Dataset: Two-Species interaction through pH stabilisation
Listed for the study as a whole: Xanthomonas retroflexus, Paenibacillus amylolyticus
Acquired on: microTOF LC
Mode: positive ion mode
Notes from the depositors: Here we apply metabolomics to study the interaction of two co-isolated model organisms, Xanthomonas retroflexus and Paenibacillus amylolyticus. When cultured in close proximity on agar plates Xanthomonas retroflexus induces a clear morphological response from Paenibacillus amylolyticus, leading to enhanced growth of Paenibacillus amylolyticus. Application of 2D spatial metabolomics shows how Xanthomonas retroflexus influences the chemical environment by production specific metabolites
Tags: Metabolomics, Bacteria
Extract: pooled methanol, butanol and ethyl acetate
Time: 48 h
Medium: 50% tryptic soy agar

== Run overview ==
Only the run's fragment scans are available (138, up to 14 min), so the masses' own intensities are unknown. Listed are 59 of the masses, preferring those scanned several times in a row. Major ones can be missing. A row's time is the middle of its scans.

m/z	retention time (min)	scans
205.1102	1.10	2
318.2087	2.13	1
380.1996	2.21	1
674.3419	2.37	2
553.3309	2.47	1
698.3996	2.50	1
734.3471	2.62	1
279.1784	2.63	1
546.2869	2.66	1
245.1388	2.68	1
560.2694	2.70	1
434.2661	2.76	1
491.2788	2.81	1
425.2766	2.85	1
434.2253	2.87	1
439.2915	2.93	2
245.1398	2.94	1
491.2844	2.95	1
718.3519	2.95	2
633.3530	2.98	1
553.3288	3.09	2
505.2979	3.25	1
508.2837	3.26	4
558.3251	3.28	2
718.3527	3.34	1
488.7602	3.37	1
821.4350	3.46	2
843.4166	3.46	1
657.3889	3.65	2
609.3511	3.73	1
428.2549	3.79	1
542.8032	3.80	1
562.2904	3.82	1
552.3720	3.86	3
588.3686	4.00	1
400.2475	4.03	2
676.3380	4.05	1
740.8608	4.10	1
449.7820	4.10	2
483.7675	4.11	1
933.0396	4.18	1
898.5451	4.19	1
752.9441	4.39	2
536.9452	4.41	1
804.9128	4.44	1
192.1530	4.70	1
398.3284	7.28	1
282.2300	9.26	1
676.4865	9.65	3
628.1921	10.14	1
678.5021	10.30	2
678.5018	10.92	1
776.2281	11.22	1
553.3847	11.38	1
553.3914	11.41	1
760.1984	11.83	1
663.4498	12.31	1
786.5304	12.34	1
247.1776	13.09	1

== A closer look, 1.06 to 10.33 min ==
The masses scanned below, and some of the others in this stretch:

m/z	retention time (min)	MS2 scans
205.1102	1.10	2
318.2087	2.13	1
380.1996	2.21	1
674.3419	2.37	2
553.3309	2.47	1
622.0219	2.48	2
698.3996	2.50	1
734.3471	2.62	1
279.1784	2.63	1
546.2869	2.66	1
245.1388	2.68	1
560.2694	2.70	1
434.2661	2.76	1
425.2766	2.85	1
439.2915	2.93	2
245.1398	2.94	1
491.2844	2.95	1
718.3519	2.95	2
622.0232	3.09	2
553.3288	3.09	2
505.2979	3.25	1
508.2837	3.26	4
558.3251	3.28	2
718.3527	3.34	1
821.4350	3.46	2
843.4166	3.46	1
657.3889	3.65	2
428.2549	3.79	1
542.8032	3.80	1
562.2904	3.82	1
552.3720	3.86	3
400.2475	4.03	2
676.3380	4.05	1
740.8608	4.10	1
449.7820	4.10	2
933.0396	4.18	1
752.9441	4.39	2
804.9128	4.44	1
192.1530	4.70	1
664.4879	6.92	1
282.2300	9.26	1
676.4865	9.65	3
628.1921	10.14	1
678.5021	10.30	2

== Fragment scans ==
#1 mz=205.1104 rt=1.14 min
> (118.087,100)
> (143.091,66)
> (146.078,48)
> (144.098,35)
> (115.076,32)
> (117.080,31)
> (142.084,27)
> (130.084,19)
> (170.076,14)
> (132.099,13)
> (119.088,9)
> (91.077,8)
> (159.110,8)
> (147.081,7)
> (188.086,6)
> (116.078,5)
Reads as calcium adduct ion (CaC6H19N3O2+). A better scan would help confirm this. Estimated probability 0.68.

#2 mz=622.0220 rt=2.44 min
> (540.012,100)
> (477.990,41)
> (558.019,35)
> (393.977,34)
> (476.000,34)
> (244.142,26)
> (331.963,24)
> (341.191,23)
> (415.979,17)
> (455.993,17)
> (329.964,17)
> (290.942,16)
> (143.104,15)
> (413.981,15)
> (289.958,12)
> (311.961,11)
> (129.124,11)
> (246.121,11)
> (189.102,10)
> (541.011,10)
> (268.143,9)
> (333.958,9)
Likely inorganic or metal-containing ion. A better scan would help confirm this. Estimated probability 0.69.

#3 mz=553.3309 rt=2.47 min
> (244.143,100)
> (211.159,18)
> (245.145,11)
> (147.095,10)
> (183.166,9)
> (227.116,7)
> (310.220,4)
Likely formula C26H44N6O7 ([M+H]+, ion C26H45N6O7+). A better scan would help confirm this. Estimated probability 0.86.
Fragment ions: 310.220 C21H28NO+
Structure candidates for C26H44N6O7 [M+H]+, most likely first: 0.43 CC(C)CC(N)C(=O)N1CCCC1C(=O)NC(C(=O)N1CCCC1C(=O)NC(CCC(N)=O)C(=O)O)C(C)C; 0.05 CCC(C)C(N)C(=O)N1CCCC1C(=O)NC(C(=O)N1CCCC1C(=O)NC(CCC(N)=O)C(=O)O)C(C)C (in silico); 0.52 not listed

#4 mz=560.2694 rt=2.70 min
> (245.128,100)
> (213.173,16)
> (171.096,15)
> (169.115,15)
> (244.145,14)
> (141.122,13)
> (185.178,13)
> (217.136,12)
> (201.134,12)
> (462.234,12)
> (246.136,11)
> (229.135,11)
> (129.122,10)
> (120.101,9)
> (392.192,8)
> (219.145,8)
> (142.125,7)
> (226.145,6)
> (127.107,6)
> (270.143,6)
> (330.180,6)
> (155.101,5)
Likely CC(N)C(=O)N1CCCC1C(=O)NC(Cc1ccccc1)C(=O)N1CCCC1C(=O)NC(CCC(=O)O)C(=O)O or a close isomer (C27H37N5O8, [M+H]+). A better scan would help confirm this. Estimated probability 0.70.
Fragment ions: 462.234 C22H32N5O6+ (C5H6O2 lost); 244.145 C14H18N3O+; 229.135 C14H17N2O+; 226.145 C12H20NO3+; 219.145 C8H19N4O3+; 217.136 C13H17N2O+; 213.173 C10H21N4O+; 201.134 C8H17N4O2+; 185.178 C9H21N4+; 142.125 C8H16NO+; 120.101 C5H14NO2+

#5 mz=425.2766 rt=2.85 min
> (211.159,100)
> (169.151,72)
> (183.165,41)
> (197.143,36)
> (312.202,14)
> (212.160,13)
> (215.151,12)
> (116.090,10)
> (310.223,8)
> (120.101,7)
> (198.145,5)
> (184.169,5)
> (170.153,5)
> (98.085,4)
Likely formula C21H36N4O5 ([M+H]+, ion C21H37N4O5+). A better scan would help confirm this. Estimated probability 0.93.
Fragment ions: 215.151 C9H19N4O2+
Structure candidates for C21H36N4O5 [M+H]+, most likely first: 0.13 CC(C)CC(N)C(=O)N1CCCC1C(=O)NC(C(=O)N1CCCC1C(=O)O)C(C)C (in silico); 0.04 CCC(C)C(N)C(=O)N1CCCC1C(=O)NC(C(=O)N1CCCC1C(=O)O)C(C)C (in silico); 0.83 not listed

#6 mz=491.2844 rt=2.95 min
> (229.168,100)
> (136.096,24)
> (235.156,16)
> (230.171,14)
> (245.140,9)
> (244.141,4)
Ion formula C25H39N4O6+; adduct and structure open. A better scan would help confirm this. Estimated probability 0.94.
Fragment ions: 229.168 C10H21N4O2+

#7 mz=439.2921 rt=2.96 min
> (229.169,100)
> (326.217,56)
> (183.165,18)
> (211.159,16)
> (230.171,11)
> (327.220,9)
Likely formula C22H38N4O5 ([M+H]+, ion C22H39N4O5+). A better scan would help confirm this. Estimated probability 0.90.
Fragment ions: 326.217 C21H28NO2+
Structure candidates for C22H38N4O5 [M+H]+, most likely first: 0.10 CC(C)CC(N)C(=O)N1CCCC1C(=O)N1CCCC1C(=O)NC(CC(C)C)C(=O)O; 0.05 CCC(C)C(N)C(=O)N1CCCC1C(=O)N1CCCC1C(=O)NC(CC(C)C)C(=O)O (in silico); 0.04 CCC(C)C(N)C(=O)N1CCCC1C(=O)N1CCCC1C(=O)NC(C(=O)O)C(C)CC (in silico); 0.03 CCC(C)C(NC(=O)C1CCCN1C(=O)C1CCCN1C(=O)C(N)CC(C)C)C(=O)O (in silico); 0.78 not listed

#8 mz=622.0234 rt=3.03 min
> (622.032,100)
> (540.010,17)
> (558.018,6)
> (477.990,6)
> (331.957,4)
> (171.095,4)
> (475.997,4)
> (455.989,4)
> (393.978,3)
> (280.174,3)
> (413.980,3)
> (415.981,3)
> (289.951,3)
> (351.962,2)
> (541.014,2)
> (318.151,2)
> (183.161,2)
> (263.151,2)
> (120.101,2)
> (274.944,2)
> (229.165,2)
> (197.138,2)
Likely inorganic or metal-containing ion. A better scan would help confirm this. Estimated probability 0.75.

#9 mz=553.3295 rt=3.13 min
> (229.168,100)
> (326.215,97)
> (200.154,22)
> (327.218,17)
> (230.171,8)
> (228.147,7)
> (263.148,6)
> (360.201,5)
Best ion formula, uncertain: C26H45N6O7+. A better scan would help confirm this. Estimated probability 0.68.
Fragment ions: 229.168 C10H21N4O2+; 228.147 C9H18N5O2+

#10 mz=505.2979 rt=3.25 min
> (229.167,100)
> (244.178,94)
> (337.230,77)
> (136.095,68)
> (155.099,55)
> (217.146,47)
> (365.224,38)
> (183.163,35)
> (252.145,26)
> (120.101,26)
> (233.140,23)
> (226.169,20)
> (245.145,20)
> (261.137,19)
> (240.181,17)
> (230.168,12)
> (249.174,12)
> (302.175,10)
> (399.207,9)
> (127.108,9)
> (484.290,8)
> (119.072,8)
Best ion formula, uncertain: C26H41N4O6+. A better scan would help confirm this. Estimated probability 0.66.
Fragment ions: 337.230 C22H29N2O+; 252.145 C10H22NO6+; 229.167 C10H21N4O2+; 119.072 C5H11O3+

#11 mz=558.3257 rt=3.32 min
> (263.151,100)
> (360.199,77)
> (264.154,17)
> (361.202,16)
Tentatively CC(C)C(N)C(=O)NC(C(=O)N1CCCC1C(=O)N1CCCC1C(=O)NC(Cc1ccccc1)C(=O)O)C(C)C or a related isomer (C29H43N5O6, [M+H]+). A better scan would help confirm this. Estimated probability 0.69.

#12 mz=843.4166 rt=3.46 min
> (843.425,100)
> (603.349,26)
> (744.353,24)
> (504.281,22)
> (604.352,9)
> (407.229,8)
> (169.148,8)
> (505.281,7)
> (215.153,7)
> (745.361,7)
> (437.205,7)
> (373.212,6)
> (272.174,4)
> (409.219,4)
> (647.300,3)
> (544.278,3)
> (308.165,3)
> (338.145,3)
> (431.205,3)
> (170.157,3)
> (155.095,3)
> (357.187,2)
Likely formula C38H60N8O12 ([M+Na]+, ion C38H60N8NaO12+). Another ion of the same compound would help confirm this. Estimated probability 0.77.

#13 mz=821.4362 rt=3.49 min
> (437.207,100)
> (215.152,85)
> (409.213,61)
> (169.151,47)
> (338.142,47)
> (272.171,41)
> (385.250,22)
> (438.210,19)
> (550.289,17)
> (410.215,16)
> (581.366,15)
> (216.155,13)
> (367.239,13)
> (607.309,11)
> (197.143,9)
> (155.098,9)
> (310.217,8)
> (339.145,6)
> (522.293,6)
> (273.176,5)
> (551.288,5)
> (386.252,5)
Elutes with scan 12, and together they fit one molecule, C38H60N8O12, as [M+Na]+ there and [M+H]+ here. That would make the ion C38H61N8O12+.
Fragment ions: 215.152 C9H19N4O2+
Structure candidates for C38H60N8O12 [M+H]+, most likely first: 0.16 CC(C)CC(NC(=O)C(NC(=O)C1CCCN1C(=O)C(CCC(=O)O)NC(=O)C1CCC(=O)N1)C(C)C)C(=O)NCC(=O)N1CCCC1C(=O)NC(C(=O)O)C(C)C (in silico); 0.84 not listed

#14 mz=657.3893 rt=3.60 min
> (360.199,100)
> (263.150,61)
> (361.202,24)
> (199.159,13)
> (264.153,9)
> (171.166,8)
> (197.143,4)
Likely CC(C)C(N)C(=O)NC(C(=O)NC(C(=O)N1CCCC1C(=O)N1CCCC1C(=O)NC(Cc1ccccc1)C(=O)O)C(C)C)C(C)C or a close isomer (C34H52N6O7, [M+H]+). Estimated probability 0.76.
Fragment ions: 360.199 C24H26NO2+

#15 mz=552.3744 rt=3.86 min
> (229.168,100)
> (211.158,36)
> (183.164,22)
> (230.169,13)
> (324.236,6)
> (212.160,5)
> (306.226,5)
Likely formula C28H49N5O6 ([M+H]+, ion C28H50N5O6+). A better scan would help confirm this. Estimated probability 0.82.
Fragment ions: 324.236 C15H34NO6+; 306.226 C15H32NO5+; 229.168 C10H21N4O2+; 211.158 C10H19N4O+
Structure candidates for C28H49N5O6 [M+H]+, most likely first: 0.13 CCC(C)C(N)C(=O)N1CCCC1C(=O)NC(C(=O)N1CCCC1C(=O)NC(C(=O)O)C(C)CC)C(C)CC (in silico); 0.04 CC(C)CC(N)C(=O)N1CCCC1C(=O)NC(CC(C)C)C(=O)N1CCCC1C(=O)NC(CC(C)C)C(=O)O; 0.83 not listed

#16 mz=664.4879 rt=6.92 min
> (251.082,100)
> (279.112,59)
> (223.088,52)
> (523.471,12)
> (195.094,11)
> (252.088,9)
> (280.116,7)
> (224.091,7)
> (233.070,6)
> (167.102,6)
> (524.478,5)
Best ion formula, uncertain: C35H71NO8P+. A better scan would help confirm this. Estimated probability 0.65.
Fragment ions: 523.471 C33H63O4+; 251.082 C13H16O3P+

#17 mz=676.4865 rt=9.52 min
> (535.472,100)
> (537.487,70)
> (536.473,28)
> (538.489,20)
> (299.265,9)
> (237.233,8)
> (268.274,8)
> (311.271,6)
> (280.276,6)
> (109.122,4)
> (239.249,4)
Ion formula C36H71NO8P+; adduct and structure open. Estimated probability 0.95. Likely class: Glycerophospholipids.
Fragment ions: 535.472 C34H63O4+

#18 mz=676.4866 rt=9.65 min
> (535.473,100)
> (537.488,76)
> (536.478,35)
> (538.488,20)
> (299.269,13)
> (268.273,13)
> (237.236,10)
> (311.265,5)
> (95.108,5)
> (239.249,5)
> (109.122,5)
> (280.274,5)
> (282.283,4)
Likely formula C36H70NO8P ([M+H]+, ion C36H71NO8P+). Estimated probability 0.93.
Fragment ions: 538.488 C33H64NO4+; 535.473 C34H63O4+; 282.283 C18H36NO+

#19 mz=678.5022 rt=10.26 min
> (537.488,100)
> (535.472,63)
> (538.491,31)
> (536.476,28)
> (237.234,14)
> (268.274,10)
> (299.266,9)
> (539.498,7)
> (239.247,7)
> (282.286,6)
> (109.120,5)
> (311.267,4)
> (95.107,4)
Ion formula C36H73NO8P+; adduct and structure open. Estimated probability 0.98.
Fragment ions: 537.488 C34H65O4+

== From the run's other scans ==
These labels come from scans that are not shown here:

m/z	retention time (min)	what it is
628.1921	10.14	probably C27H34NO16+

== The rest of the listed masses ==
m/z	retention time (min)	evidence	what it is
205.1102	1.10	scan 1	probably a calcium adduct ion
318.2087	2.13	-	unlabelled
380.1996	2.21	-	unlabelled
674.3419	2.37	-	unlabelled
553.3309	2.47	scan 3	probably C26H44N6O7 [M+H]+
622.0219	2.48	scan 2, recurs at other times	probably an inorganic or metal-containing ion (perhaps background, or a peak's tail)
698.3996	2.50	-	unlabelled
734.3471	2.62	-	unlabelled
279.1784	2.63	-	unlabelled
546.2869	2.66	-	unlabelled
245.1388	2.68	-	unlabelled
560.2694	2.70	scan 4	likely CC(N)C(=O)N1CCCC1C(=O)NC(Cc1ccccc1)C(=O)N1CCCC1C(=O)NC(CCC(=O)O)C(=O)O or an isomer, C27H37N5O8 [M+H]+
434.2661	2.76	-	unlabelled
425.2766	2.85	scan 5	probably C21H36N4O5 [M+H]+
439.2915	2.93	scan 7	probably C22H38N4O5 [M+H]+
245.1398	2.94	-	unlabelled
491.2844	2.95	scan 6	probably C25H39N4O6+
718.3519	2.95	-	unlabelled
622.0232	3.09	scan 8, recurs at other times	probably an inorganic or metal-containing ion (perhaps background, or a peak's tail)
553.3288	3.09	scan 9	tentatively C26H45N6O7+
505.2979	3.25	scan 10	tentatively C26H41N4O6+
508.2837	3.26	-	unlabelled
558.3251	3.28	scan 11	tentatively CC(C)C(N)C(=O)NC(C(=O)N1CCCC1C(=O)N1CCCC1C(=O)NC(Cc1ccccc1)C(=O)O)C(C)C or an isomer, C29H43N5O6 [M+H]+
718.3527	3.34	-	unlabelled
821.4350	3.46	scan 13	probably C38H60N8O12 [M+H]+
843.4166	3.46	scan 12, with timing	probably [M+Na]+ of the molecule that gives 821.4350 (C38H60N8O12)
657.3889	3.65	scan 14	likely CC(C)C(N)C(=O)NC(C(=O)NC(C(=O)N1CCCC1C(=O)N1CCCC1C(=O)NC(Cc1ccccc1)C(=O)O)C(C)C)C(C)C or an isomer, C34H52N6O7 [M+H]+
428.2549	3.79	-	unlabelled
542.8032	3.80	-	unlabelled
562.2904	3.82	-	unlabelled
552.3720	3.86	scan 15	probably C28H49N5O6 [M+H]+
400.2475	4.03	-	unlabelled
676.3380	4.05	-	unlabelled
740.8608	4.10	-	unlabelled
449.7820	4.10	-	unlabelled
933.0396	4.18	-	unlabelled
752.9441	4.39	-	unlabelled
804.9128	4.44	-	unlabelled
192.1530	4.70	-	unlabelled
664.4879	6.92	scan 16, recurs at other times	tentatively C35H71NO8P+ (perhaps background, or a peak's tail)
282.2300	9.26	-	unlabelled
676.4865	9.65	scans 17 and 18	probably C36H70NO8P [M+H]+
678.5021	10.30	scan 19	C36H73NO8P+

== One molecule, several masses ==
- At 3.46 min, 2 masses probably come from one molecule, C38H60N8O12: 821.4350 [M+H]+ and 843.4166 [M+Na]+.